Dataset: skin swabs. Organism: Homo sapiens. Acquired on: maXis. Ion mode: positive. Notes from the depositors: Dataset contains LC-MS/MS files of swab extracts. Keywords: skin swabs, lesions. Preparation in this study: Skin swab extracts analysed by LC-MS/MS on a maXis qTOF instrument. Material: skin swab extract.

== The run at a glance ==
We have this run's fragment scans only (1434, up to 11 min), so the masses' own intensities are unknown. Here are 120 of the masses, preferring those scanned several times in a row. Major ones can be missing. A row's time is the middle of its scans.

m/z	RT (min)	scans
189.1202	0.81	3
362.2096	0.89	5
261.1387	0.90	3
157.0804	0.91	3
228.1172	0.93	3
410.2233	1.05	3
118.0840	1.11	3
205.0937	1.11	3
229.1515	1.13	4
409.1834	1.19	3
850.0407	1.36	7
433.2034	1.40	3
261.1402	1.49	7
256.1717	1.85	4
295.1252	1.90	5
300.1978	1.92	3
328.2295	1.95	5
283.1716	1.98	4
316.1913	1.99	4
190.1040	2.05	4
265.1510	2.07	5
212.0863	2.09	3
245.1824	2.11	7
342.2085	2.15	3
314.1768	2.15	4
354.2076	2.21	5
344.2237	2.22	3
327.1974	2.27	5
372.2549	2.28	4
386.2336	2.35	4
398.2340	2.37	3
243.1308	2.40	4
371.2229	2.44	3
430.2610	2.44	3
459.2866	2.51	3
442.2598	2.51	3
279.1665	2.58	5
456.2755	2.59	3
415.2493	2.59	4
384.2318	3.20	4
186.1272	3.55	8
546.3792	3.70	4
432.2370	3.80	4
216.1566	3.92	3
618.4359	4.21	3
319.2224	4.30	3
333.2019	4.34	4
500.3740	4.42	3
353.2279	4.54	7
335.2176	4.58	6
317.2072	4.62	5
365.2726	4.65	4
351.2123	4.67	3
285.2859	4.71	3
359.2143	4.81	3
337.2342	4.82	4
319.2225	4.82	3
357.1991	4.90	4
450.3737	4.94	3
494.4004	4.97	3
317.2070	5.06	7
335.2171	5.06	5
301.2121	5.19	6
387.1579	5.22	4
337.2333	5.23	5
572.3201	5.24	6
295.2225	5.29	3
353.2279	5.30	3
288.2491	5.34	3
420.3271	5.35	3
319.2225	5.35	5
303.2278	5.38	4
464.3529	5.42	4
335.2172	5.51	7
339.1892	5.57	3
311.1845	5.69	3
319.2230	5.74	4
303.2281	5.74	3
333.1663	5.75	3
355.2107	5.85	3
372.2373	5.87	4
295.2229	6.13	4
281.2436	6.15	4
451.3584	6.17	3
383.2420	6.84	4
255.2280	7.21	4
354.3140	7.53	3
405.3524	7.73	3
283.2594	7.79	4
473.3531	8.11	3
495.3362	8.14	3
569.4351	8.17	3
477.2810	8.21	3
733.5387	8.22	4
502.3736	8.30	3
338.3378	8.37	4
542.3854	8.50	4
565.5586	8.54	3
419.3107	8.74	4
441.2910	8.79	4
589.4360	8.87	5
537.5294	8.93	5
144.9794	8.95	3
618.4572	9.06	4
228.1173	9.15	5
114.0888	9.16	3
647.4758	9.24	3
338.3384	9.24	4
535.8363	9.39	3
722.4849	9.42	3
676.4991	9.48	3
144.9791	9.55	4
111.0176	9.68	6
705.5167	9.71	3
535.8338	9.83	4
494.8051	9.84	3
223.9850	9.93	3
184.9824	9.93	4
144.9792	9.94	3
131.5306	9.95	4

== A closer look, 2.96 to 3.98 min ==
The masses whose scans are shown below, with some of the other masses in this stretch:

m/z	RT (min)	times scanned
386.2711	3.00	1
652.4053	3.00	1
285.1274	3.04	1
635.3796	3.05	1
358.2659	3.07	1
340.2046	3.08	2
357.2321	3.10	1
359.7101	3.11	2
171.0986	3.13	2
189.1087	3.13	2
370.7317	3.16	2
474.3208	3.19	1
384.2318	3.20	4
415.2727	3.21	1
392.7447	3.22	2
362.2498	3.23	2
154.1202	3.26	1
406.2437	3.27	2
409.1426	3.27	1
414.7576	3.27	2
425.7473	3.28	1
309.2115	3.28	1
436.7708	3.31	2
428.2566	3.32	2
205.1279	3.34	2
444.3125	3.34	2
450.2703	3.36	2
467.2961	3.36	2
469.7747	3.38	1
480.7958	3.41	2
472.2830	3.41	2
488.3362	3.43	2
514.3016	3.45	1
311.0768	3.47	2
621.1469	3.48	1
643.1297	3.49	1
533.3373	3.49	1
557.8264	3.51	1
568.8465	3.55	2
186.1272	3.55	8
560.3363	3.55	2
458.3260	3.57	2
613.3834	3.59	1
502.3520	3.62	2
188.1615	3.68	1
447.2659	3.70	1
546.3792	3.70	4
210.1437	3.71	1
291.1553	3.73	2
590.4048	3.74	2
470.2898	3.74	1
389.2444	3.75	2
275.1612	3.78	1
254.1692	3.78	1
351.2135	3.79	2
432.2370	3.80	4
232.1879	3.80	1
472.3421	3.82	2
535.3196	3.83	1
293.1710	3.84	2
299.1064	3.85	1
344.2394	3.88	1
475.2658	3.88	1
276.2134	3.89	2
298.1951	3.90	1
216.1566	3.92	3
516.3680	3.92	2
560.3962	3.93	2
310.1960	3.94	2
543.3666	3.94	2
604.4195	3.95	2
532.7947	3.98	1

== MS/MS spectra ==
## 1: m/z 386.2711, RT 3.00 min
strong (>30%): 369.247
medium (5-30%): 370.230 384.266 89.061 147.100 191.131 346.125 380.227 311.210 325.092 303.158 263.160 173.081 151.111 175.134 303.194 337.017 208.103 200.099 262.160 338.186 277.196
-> Mass differences fit NH3 to 369.247. Fragments with one fitting formula: 89.061 C4H9O2+. Often a marker: 89.061 (polyethylene glycol unit); isomers are possible. No confident formula. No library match.

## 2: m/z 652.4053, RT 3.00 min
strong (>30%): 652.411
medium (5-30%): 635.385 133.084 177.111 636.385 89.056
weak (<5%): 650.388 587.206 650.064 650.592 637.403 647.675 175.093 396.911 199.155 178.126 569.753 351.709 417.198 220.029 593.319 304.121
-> Ion formula probably C28H62NO15+. (p = 0.64).
Peak assignments:
  652.411 C28H62NO15+ precursor
  636.385 C27H58NO15+ (loss of CH4)
  635.385 C28H59O15+ (loss of NH3)
  177.111 C8H17O4+
  133.084 C6H13O3+

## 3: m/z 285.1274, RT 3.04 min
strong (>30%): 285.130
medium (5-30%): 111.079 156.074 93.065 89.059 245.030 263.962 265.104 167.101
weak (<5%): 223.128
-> Ion formula probably C12H22NaO6+. This ion alone may not settle the call. (p = 0.69).
Peak assignments:
  285.130 C12H22NaO6+ precursor
  223.128 C11H20NaO3+ (loss of CH2O3)
  89.059 C4H9O2+

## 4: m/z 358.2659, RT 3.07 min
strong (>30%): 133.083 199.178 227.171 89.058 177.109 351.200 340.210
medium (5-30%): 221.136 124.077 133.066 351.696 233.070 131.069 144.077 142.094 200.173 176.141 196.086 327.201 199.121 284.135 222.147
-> Fragments with one fitting formula: 89.058 C4H9O2+. Often a marker: 89.058 (polyethylene glycol unit); isomers are possible. No confident formula. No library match.

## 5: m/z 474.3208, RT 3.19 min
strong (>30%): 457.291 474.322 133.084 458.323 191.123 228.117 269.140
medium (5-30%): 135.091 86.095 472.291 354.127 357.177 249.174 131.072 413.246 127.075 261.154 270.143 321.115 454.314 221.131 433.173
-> Mass differences fit NH3 to 457.291, HF to 454.314. Fragments with one fitting formula: 86.095 C5H12N+. Often a marker: 86.095 (leucine or isoleucine immonium); isomers are possible. No confident formula. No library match.

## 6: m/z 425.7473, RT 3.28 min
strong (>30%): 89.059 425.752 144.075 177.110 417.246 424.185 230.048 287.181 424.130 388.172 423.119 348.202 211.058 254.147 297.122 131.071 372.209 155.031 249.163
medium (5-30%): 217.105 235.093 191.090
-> Fragments with one fitting formula: 144.075 C5H10N3O2+, 89.059 C4H9O2+. Often a marker: 89.059 (polyethylene glycol unit); isomers are possible. No confident formula. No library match.

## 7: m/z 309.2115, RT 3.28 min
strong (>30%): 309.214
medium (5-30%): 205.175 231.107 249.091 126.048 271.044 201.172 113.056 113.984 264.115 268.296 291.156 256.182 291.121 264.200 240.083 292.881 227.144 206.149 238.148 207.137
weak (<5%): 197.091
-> Ion formula probably C15H30N2NaO3+. This scan alone may not settle the call. Some main peaks are unassigned, so the spectrum may be mixed.

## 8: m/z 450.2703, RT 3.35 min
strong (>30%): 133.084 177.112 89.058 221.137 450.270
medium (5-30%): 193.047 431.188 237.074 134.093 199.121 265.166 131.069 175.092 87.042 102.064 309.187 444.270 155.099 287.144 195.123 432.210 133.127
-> Fragments with one fitting formula: 102.064 C3H8N3O+, 89.058 C4H9O2+. Often a marker: 89.058 (polyethylene glycol unit); isomers are possible. No confident formula. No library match.

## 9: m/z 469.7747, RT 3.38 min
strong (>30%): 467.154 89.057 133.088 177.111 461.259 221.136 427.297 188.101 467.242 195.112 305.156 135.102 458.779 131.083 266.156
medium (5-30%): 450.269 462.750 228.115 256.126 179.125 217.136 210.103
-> No confident formula. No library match.

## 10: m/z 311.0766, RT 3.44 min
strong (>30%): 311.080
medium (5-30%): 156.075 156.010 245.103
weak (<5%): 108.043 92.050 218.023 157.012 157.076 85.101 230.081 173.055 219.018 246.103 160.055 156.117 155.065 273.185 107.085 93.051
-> [M+H]+ of C12H14N4O4S, probably Sulfadimethoxine, COc1cc(NS(=O)(=O)c2ccc(N)cc2)nc(OC)n1. (p = 0.78). Class: Benzene and substituted derivatives.
Peak assignments:
  311.080 C12H15N4O4S+ precursor
  245.103 C12H13N4O2+ (loss of H2O2S)
  219.018 C5H7N4O4S+ (loss of C7H8)
  218.023 C6H8N3O4S+ (piece *S(=O)(=O)Nc1cc(OC)nc(OC)n1)
  173.055 C6H9N2O4+
  156.075 C6H10N3O2+ (piece *Nc1cc(OC)nc(OC)n1)
  155.065 C7H11N2S+
  108.043 C6H6NO+
  92.050 C6H6N+ (piece *c1ccc(N)cc1)
Possible structures for C12H14N4O4S [M+H]+ (probability):
  Sulfadimethoxine, COc1cc(NS(=O)(=O)c2ccc(N)cc2)nc(OC)n1, p=0.78
  sulphamoprine, COc1cc(OC)nc(NS(=O)(=O)c2ccc(N)cc2)n1, p=0.09
  Sulfadoxine, COc1ncnc(NS(=O)(=O)c2ccc(N)cc2)c1OC, p=0.05
  something else, p=0.08

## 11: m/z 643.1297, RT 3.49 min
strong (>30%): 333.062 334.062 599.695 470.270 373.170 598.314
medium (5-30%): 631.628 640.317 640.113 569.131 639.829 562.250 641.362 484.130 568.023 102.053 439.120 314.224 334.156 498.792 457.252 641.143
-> Comes out with scan 10, and the two masses fit one molecule, C12H14N4O4S, as [M+H]+ there and [2M+Na]+ here. That would make the ion C24H28N8NaO8S2+.

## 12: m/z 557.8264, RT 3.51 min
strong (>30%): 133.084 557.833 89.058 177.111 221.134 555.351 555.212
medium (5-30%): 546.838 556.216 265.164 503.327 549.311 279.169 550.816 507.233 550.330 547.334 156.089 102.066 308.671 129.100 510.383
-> Fragments with one fitting formula: 89.058 C4H9O2+. Often a marker: 89.058 (polyethylene glycol unit); isomers are possible. No confident formula. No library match.

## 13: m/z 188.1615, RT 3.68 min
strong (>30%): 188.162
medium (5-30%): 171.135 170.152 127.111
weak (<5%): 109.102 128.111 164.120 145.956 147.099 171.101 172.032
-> Mass differences fit NH3 to 171.135, H2O to 170.152. No confident formula. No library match.

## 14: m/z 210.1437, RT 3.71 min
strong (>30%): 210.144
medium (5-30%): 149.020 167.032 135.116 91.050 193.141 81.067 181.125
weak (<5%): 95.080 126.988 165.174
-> Ion formula probably C10H21NNaO2+. This ion alone may not settle the call.

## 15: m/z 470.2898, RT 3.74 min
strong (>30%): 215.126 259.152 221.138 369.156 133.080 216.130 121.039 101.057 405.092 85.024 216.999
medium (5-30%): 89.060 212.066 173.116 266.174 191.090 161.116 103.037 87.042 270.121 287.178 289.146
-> Fragments with one fitting formula: 89.060 C4H9O2+, 87.042 C4H7O2+. Often a marker: 89.060 (polyethylene glycol unit); isomers are possible. No confident formula. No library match.

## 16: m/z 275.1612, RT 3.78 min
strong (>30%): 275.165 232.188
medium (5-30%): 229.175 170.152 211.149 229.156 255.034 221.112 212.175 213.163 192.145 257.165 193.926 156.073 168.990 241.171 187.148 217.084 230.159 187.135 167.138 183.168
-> Ion formula probably C17H23O3+. This scan alone may not settle the call.

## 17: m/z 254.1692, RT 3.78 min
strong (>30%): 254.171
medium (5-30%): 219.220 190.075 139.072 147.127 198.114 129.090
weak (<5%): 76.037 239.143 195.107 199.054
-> Ion formula probably C12H25NNaO3+. This ion alone may not settle the call.

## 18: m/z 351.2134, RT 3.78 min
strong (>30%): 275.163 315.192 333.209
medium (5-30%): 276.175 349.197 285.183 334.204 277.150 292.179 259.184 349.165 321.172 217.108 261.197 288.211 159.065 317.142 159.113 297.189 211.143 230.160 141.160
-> Ion formula C20H31O5+; adduct and structure open. This scan alone may not settle the call. (p = 0.95).
Peak assignments:
  333.209 C20H29O4+ (loss of H2O)
  321.172 C18H25O5+ (loss of C2H6)
  315.192 C20H27O3+ (loss of 2 H2O)
  285.183 C19H25O2+
  275.163 C17H23O3+ (loss of C3H8O2)
  217.108 C10H17O5+
  159.065 C7H11O4+

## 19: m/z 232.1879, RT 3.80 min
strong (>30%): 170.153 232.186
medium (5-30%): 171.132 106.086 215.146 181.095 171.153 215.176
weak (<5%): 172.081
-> C12H26NO3+; most likely C12H25NO3 as [M+H]+. No structure assigned. This scan alone may not settle the call. (p = 0.71).
Peak assignments:
  170.153 C10H20NO+ (loss of C2H6O2)
  106.086 C4H12NO2+
Possible structures for C12H25NO3 [M+H]+ (probability):
  N,N-bis(2-hydroxyethyl)octanamide, CCCCCCCC(=O)N(CCO)CCO, p=0.19
  something else, p=0.81

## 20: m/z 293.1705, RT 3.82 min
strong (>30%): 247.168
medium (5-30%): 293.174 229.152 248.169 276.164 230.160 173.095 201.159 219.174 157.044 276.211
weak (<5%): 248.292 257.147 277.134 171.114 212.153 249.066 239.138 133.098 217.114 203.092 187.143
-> Mass differences fit CH2O2 + H2O to 229.152. Ranked ion formulas (unconfirmed): C12H25N2O6+ 0.60. Top candidate: [M+H]+ of C12H24N2O6. If C12H25N2O6+: assigned ions: 257.147 C12H21N2O4+, 247.168 C11H23N2O4+, 239.138 C12H19N2O3+, 229.152 C11H21N2O3+, 203.092 C9H15O5+, 201.159 C10H21N2O2+, 171.114 C8H15N2O2+, 157.044 C2H9N2O6+, 133.098 C5H13N2O2+. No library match.

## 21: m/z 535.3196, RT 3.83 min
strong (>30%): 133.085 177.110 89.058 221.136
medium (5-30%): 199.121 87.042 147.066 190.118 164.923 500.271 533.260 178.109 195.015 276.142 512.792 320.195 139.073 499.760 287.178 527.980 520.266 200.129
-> Fragments with one fitting formula: 89.058 C4H9O2+, 87.042 C4H7O2+. Often a marker: 89.058 (polyethylene glycol unit); isomers are possible. No confident formula. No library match.

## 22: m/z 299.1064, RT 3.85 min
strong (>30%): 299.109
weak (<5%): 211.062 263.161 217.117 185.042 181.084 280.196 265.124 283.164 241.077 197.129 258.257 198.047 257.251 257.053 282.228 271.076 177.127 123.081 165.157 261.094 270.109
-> Ion formula probably C12H20NaO7+. This ion alone may not settle the call.

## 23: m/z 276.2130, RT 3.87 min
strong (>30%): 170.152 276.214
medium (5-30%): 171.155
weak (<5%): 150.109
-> C14H30NO4+; most likely C14H29NO4 as [M+H]+. No structure assigned. (p = 0.78). Class: Carboxylic acids and derivatives.
Peak assignments:
  276.214 C14H30NO4+ precursor
  170.152 C10H20NO+
Possible structures for C14H29NO4 [M+H]+ (probability):
  N-[2-[2-(2-hydroxyethoxy)ethoxy]ethyl]octanamide, CCCCCCCC(=O)NCCOCCOCCO, p=0.15
  something else, p=0.85

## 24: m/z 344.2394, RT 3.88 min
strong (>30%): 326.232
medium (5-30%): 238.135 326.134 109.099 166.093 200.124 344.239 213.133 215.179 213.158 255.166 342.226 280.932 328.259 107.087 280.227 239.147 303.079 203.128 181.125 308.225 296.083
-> Ion formula probably C18H34NO5+. This scan alone may not settle the call.

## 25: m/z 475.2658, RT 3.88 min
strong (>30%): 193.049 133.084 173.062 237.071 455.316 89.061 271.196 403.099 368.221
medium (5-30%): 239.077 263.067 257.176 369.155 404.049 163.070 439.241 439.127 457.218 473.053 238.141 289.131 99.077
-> Mass differences fit 2 H2O to 439.241. Fragments with one fitting formula: 89.061 C4H9O2+. Often a marker: 89.061 (polyethylene glycol unit); isomers are possible. No confident formula. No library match.

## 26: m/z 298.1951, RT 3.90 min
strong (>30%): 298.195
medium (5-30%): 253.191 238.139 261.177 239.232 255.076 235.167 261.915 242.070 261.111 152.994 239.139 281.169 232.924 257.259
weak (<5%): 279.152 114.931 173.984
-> Appears at about the same time as scan 23, and the two masses fit one molecule, C14H29NO4, as [M+H]+ there and [M+Na]+ here. That would make the ion C14H29NNaO4+.

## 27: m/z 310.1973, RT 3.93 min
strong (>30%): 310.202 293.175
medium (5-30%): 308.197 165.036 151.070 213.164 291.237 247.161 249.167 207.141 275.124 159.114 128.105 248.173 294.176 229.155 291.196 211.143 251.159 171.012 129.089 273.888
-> Ion formula probably C17H28NO4+. This scan alone may not settle the call.

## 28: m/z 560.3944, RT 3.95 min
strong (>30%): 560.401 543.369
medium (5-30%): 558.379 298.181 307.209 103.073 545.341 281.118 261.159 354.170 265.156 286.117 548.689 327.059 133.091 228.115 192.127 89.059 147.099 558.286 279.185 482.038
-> Mass differences fit NH3 to 543.369. Fragments with one fitting formula: 89.059 C4H9O2+. Often a marker: 89.059 (polyethylene glycol unit); isomers are possible. No confident formula. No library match.

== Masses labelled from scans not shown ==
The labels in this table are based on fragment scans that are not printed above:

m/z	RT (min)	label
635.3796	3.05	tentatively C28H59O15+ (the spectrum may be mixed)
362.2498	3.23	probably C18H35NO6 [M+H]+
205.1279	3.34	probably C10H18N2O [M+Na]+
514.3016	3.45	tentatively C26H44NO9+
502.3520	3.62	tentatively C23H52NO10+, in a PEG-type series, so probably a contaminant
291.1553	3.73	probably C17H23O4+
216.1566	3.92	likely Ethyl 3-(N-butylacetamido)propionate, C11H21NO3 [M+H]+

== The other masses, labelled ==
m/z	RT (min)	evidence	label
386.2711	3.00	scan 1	not assigned
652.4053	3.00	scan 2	tentatively C28H62NO15+
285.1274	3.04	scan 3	tentatively C12H22NaO6+
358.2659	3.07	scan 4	not assigned
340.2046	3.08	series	probably an ethoxylated polymer, in a series with steps of C2H4O
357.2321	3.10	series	probably an ethoxylated polymer, in a series with steps of C2H4O
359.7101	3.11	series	probably an ethoxylated polymer, in a series with steps of C2H4O
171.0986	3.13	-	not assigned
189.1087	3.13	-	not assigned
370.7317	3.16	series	probably an ethoxylated polymer, in a series with steps of C2H4O
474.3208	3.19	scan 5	not assigned
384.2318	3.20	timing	probably [M+Na]+ of the molecule that gives 362.2498 (C18H35NO6)
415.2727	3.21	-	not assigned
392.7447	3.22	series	probably an ethoxylated polymer, in a series with steps of C2H4O
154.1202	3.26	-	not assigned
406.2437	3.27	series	probably an ethoxylated polymer, in a series with steps of C2H4O
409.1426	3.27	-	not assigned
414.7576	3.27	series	probably an ethoxylated polymer, in a series with steps of C2H4O
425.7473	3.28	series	probably an ethoxylated polymer, in a series with steps of C2H4O
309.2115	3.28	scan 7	tentatively C15H30N2NaO3+ (the spectrum may be mixed)
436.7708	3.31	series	probably an ethoxylated polymer, in a series with steps of C2H4O
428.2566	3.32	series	probably an ethoxylated polymer, in a series with steps of C2H4O
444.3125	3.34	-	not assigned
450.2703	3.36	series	probably an ethoxylated polymer, in a series with steps of C2H4O
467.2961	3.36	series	probably an ethoxylated polymer, in a series with steps of C2H4O
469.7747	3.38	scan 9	not assigned
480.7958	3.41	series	probably an ethoxylated polymer, in a series with steps of C2H4O
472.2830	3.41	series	probably an ethoxylated polymer, in a series with steps of C2H4O
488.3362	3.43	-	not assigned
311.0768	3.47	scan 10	likely Sulfadimethoxine, C12H14N4O4S [M+H]+, often an added standard
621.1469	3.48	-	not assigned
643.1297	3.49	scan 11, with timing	probably [2M+Na]+ of the molecule that gives 311.0768 (likely Sulfadimethoxine), often an added standard
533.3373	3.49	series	probably an ethoxylated polymer, in a series with steps of C2H4O
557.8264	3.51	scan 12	not assigned
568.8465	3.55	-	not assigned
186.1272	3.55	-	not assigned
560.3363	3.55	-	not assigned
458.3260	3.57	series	probably an ethoxylated polymer, in a series with steps of C2H4O
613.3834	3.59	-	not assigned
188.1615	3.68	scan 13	not assigned
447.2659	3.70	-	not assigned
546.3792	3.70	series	probably an ethoxylated polymer, in a series with steps of C2H4O
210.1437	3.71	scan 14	tentatively C10H21NNaO2+
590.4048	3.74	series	probably an ethoxylated polymer, in a series with steps of C2H4O
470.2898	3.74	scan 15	not assigned
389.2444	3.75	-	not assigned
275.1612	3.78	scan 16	tentatively C17H23O3+
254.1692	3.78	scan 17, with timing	probably [M+Na]+ of the molecule that gives 232.1879 (C12H25NO3)
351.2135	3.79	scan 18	probably C20H31O5+
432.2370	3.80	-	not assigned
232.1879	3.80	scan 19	probably C12H25NO3 [M+H]+
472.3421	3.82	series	probably an ethoxylated polymer, in a series with steps of C2H4O
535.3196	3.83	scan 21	not assigned
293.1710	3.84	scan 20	not assigned
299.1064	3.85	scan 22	tentatively C12H20NaO7+
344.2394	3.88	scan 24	tentatively C18H34NO5+
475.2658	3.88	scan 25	not assigned
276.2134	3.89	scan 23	probably C14H29NO4 [M+H]+
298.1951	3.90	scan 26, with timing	probably [M+Na]+ of the molecule that gives 276.2134 (C14H29NO4)
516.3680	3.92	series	probably an ethoxylated polymer, in a series with steps of C2H4O
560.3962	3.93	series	probably an ethoxylated polymer, in a series with steps of C2H4O
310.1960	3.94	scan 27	tentatively C17H28NO4+
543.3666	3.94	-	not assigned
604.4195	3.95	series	probably an ethoxylated polymer, in a series with steps of C2H4O
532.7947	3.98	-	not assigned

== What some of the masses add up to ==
- At 3.23 min, 2 masses probably come from one molecule, C18H35NO6: 362.2498 [M+H]+ and 384.2318 [M+Na]+.
- At 3.47 min, 2 masses probably come from one molecule, likely Sulfadimethoxine (C12H14N4O4S), often an added standard: 311.0768 [M+H]+ and 643.1297 [2M+Na]+.
- At 3.80 min, 2 masses probably come from one molecule, C12H25NO3: 232.1879 [M+H]+ and 254.1692 [M+Na]+.
- At 3.89 min, 2 masses probably come from one molecule, C14H29NO4: 276.2134 [M+H]+ and 298.1951 [M+Na]+.